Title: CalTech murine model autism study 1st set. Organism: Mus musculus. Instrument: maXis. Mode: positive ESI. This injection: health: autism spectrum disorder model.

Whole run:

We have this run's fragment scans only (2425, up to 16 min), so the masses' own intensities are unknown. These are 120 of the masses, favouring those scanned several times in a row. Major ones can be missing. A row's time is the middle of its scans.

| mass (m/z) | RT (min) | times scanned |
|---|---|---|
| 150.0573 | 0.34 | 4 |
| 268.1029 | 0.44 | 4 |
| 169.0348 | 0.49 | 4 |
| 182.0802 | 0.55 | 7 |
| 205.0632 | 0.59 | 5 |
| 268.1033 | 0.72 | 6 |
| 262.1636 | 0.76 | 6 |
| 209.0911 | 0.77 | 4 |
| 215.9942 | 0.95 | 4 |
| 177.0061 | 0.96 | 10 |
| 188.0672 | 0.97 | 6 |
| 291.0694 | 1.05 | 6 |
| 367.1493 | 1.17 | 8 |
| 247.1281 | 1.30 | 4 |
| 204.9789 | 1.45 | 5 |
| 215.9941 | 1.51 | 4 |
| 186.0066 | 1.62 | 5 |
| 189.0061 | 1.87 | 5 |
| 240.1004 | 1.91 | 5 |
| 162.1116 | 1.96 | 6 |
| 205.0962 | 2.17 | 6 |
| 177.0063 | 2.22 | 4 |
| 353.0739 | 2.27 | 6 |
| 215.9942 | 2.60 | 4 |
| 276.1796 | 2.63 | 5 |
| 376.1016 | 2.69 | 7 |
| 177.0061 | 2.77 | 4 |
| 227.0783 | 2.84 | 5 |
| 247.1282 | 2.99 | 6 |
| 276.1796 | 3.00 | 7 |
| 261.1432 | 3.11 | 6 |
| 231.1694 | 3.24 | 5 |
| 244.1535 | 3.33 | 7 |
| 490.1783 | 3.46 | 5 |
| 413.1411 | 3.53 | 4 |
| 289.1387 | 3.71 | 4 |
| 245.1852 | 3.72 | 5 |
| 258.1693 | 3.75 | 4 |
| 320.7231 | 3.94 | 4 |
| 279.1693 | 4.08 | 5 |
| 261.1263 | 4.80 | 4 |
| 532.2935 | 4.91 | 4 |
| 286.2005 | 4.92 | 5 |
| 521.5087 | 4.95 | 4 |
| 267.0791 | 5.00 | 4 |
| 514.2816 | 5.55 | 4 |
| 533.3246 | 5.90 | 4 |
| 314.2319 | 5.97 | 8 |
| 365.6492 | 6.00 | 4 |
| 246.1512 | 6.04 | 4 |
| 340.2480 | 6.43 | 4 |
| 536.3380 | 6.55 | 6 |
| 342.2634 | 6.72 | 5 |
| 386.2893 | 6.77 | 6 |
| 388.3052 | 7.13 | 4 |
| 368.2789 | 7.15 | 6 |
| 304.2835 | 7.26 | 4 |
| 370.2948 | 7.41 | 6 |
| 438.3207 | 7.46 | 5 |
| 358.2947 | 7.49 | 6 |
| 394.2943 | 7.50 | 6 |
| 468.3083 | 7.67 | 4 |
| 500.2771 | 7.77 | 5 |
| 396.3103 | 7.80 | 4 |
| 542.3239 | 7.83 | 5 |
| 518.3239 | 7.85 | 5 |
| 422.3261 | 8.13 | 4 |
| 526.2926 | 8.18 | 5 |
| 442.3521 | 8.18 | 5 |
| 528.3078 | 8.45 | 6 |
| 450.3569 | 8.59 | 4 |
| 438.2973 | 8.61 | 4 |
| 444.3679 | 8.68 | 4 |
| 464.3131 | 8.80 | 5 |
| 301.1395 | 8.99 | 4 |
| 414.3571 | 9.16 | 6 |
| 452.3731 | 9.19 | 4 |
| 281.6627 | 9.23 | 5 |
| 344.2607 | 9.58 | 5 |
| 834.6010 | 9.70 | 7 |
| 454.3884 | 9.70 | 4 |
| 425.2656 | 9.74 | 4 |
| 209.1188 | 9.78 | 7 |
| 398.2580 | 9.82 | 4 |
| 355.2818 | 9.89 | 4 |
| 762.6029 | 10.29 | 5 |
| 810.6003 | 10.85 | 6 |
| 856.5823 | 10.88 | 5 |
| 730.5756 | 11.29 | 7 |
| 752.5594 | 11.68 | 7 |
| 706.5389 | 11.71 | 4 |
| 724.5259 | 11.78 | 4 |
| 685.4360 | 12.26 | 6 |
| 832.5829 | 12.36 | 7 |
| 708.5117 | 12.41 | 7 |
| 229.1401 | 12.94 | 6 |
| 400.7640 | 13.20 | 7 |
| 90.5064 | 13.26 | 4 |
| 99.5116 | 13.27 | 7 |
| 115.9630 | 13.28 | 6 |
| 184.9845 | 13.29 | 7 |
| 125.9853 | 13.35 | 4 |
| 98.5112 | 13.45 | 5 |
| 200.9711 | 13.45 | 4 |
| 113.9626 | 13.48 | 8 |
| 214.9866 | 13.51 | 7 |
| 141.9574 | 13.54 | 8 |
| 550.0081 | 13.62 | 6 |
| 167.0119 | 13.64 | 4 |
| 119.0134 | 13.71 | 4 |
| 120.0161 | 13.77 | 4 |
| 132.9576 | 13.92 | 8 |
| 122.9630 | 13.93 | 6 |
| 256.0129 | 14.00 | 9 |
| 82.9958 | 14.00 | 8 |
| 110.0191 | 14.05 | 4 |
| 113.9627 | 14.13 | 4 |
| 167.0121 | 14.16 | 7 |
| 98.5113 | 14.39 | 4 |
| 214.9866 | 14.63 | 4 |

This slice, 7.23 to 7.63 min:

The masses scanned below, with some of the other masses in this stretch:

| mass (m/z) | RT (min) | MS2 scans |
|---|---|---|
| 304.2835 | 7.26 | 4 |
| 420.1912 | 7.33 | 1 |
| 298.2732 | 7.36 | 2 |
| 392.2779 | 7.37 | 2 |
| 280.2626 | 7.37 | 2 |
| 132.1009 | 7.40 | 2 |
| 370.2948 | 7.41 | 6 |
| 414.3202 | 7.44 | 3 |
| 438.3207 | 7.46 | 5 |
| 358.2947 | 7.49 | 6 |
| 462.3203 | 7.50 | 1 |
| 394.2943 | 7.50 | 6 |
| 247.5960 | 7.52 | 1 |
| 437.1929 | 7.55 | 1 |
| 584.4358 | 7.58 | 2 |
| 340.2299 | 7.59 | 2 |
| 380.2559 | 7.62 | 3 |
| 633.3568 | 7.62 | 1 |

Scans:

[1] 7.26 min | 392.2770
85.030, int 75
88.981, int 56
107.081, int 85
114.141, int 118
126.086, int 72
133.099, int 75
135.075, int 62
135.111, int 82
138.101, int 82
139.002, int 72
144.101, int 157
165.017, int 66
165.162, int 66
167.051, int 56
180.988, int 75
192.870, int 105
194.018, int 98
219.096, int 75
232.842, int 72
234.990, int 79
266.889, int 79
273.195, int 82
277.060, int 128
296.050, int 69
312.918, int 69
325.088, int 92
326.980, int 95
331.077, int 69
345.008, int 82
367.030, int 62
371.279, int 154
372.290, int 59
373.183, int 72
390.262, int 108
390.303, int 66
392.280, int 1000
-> Tentative composition C23H38NO4+. A better scan would help confirm this.

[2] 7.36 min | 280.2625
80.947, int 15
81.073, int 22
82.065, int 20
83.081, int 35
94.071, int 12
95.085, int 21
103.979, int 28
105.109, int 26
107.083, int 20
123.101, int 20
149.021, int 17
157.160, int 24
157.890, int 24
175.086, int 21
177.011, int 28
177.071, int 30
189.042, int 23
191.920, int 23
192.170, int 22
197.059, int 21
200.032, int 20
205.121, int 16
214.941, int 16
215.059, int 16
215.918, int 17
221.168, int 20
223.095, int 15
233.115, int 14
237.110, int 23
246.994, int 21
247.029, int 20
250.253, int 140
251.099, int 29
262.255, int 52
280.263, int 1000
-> Tentative composition C18H34NO+.

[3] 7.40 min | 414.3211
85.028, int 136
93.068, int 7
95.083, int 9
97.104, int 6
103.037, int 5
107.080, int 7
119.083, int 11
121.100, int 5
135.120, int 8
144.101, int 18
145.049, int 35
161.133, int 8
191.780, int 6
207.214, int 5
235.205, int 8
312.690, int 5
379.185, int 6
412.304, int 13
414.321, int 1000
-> CAR 16:1;O, C23H43NO5, [M+H]+; acylcarnitine by its class-specific fragments.
Peaks:
- 85.028: C4H5O2+
- 93.068: C7H9+
- 144.101: C7H14NO2+
- 145.049: C6H9O4+
- 161.133: C12H17+
- 235.205: C16H27O+
- 414.321: C23H44NO5+ precursor

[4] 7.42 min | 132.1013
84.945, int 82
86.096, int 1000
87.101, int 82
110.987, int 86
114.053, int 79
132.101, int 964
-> Ion C6H14NO2+, likely [M+H]+ of C6H13NO2; structure open. Class: Carboxylic acids and derivatives.
Peaks:
- 86.096: C5H12N+ (CH2O2 lost)
- 132.101: C6H14NO2+ precursor
Ranked candidates for C6H13NO2 [M+H]+:
- Leucine, CC(C)CC(N)C(=O)O 0.30
- none of these 0.70

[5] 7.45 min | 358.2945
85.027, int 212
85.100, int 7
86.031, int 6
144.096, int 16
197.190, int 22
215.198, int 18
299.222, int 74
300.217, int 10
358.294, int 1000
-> Ion formula C20H40NO4+; adduct and structure open. Class: Fatty Acyls.
Peaks:
- 85.027: C4H5O2+
- 197.190: C13H25O+
- 215.198: C13H27O2+
- 299.222: C17H31O4+ (C3H9N lost)
- 300.217: C16H30NO4+ (C4H10 lost)
- 358.294: C20H40NO4+ precursor

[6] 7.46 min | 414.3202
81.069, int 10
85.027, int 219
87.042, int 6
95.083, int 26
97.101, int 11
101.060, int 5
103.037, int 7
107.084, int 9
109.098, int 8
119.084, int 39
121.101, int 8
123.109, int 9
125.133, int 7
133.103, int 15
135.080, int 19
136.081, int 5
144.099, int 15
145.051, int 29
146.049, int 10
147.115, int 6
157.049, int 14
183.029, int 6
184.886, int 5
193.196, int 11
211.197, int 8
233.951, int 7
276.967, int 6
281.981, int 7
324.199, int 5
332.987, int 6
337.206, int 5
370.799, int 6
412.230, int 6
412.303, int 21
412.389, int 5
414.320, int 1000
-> CAR 16:1;O, C23H43NO5, [M+H]+; acylcarnitine by its class-specific fragments.
Peaks:
- 81.069: C6H9+
- 85.027: C4H5O2+
- 97.101: C7H13+
- 107.084: C8H11+
- 119.084: C9H11+
- 135.080: C9H11O+
- 157.049: C7H9O4+
- 414.320: C23H44NO5+ precursor

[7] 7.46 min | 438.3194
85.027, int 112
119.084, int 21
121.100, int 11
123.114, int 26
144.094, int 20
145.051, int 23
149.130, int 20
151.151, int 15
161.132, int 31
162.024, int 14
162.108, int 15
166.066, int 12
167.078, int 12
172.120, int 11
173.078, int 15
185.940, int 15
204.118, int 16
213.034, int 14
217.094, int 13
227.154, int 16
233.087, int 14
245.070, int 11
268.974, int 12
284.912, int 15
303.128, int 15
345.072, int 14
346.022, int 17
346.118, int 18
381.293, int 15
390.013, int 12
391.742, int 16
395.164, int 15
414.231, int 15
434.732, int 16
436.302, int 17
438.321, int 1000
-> Tentative composition C25H44NO5+. A better scan would help confirm this.

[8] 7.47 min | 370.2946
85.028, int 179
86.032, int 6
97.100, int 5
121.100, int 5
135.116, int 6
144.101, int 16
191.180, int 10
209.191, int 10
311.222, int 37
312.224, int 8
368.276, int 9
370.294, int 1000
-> Fragments are those of a acylcarnitine. Mass fits CAR 14:1, C21H39NO4, as [M+H]+.
Peaks:
- 85.028: C4H5O2+
- 144.101: C7H14NO2+
- 191.180: C14H23+
- 209.191: C14H25O+
- 311.222: C18H31O4+ (C3H9N lost)
- 370.294: C21H40NO4+ precursor

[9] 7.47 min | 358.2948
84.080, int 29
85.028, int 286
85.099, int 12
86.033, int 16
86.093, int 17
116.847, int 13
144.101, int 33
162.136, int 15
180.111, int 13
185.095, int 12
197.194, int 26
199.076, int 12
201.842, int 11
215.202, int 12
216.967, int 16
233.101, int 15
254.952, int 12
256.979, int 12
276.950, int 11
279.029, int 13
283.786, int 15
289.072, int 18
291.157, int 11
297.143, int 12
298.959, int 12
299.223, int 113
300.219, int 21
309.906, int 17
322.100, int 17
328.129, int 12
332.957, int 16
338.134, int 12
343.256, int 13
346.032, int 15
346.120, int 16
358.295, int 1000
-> Level 3: CAR 13:0 | C20H39NO4 | [M+H]+. The spectrum gives chain length, not branching or attachment site.
Peaks:
- 84.080: C5H10N+
- 85.028: C4H5O2+
- 85.099: C6H13+
- 144.101: C7H14NO2+
- 358.295: C20H40NO4+ precursor

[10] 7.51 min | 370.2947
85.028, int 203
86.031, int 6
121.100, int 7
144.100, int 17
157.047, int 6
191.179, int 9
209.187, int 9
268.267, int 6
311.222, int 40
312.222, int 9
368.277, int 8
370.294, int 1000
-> Fragments are those of a acylcarnitine. Mass fits CAR 14:1, C21H39NO4, as [M+H]+. Double-bond position and branching are not determined.
Peaks:
- 85.028: C4H5O2+
- 144.100: C7H14NO2+
- 191.179: C14H23+
- 209.187: C14H25O+
- 311.222: C18H31O4+ (C3H9N lost)
- 370.294: C21H40NO4+ precursor

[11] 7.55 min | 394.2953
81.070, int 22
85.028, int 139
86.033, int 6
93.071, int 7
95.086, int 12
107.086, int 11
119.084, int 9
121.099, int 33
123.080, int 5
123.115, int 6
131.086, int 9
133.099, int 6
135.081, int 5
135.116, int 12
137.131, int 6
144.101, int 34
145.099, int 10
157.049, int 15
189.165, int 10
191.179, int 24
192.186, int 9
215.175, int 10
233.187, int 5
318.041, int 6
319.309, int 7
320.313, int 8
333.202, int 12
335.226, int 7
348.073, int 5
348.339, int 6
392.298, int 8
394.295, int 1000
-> Ion formula C23H40NO4+; adduct and structure open. Class: Fatty Acyls.
Peaks:
- 81.070: C6H9+
- 85.028: C4H5O2+
- 95.086: C7H11+
- 107.086: C8H11+
- 119.084: C9H11+
- 121.099: C9H13+
- 123.115: C9H15+
- 131.086: C10H11+
- 133.099: C10H13+
- 135.116: C10H15+
- 137.131: C10H17+
- 144.101: C7H14NO2+
- 157.049: C7H9O4+
- 191.179: C14H23+
- 394.295: C23H40NO4+ precursor

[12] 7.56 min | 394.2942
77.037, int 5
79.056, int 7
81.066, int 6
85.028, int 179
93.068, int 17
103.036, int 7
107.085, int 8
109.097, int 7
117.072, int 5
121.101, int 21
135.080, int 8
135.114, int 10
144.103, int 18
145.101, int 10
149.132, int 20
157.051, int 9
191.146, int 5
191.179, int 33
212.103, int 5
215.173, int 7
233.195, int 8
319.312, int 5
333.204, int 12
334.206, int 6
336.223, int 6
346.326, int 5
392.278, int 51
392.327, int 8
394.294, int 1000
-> Ion formula C23H40NO4+; adduct and structure open. Class: Fatty Acyls.
Peaks:
- 85.028: C4H5O2+
- 93.068: C7H9+
- 107.085: C8H11+
- 121.101: C9H13+
- 135.080: C9H11O+
- 145.101: C11H13+
- 149.132: C11H17+
- 191.179: C14H23+
- 394.294: C23H40NO4+ precursor

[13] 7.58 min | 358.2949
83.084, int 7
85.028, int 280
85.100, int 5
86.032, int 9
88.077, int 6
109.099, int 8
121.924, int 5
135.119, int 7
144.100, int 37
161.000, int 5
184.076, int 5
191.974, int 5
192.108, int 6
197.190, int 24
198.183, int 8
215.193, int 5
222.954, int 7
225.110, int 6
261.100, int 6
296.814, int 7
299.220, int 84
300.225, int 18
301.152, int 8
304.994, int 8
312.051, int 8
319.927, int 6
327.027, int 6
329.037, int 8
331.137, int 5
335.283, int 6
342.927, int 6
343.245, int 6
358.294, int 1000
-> Fragments are those of a acylcarnitine. Mass fits CAR 13:0, C20H39NO4, as [M+H]+. Branching and the place of the chain on the backbone are not determined.
Peaks:
- 85.028: C4H5O2+
- 144.100: C7H14NO2+
- 197.190: C13H25O+
- 299.220: C17H31O4+ (C3H9N lost)
- 358.294: C20H40NO4+ precursor

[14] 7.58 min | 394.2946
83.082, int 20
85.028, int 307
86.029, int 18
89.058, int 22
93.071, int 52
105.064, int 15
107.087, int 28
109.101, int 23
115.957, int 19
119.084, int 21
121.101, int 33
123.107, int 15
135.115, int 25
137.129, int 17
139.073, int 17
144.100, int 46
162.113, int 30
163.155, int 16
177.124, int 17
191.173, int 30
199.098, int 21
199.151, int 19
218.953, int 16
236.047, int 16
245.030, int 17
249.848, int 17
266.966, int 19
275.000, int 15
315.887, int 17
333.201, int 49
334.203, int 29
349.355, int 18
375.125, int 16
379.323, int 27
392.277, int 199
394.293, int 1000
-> Ion formula C23H40NO4+; adduct and structure open. Class: Fatty Acyls.
Peaks:
- 85.028: C4H5O2+
- 109.101: C8H13+
- 119.084: C9H11+
- 121.101: C9H13+
- 135.115: C10H15+
- 144.100: C7H14NO2+
- 162.113: C7H16NO3+
- 394.293: C23H40NO4+ precursor

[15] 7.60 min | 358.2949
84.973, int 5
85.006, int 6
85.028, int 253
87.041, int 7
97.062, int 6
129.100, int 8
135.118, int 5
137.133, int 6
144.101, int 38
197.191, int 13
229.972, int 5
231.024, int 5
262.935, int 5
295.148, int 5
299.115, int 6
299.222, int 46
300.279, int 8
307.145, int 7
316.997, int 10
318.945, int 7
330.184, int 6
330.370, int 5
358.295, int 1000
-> acylcarnitine; CAR 13:0; C20H39NO4; [M+H]+.
Peaks:
- 85.028: C4H5O2+
- 144.101: C7H14NO2+
- 299.222: C17H31O4+ (C3H9N lost)
- 358.295: C20H40NO4+ precursor

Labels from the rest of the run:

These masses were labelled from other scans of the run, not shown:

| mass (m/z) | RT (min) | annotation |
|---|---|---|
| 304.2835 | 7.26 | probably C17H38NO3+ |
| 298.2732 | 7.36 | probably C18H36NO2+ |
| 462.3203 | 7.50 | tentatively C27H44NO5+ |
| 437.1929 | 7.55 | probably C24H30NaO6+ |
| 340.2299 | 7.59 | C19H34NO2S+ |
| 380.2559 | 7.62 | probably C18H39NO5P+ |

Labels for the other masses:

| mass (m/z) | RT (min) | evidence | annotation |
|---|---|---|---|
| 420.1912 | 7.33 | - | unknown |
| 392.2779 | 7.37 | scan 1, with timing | tentatively C23H38NO4+, though it may just be [M+Na]+ of the molecule that gives 370.2948 (CAR 14:1) |
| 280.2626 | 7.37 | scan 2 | tentatively C18H34NO+ |
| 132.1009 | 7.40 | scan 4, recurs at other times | probably C6H13NO2 [M+H]+ (perhaps background, or a peak's tail) |
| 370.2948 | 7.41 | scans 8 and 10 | CAR 14:1, C21H39NO4 [M+H]+ |
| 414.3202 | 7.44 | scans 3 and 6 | CAR 16:1;O, C23H43NO5 [M+H]+ |
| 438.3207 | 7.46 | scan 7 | tentatively C25H44NO5+ |
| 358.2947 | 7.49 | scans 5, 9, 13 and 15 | CAR 13:0, C20H39NO4 [M+H]+ |
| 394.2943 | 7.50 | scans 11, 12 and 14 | C23H40NO4+ |
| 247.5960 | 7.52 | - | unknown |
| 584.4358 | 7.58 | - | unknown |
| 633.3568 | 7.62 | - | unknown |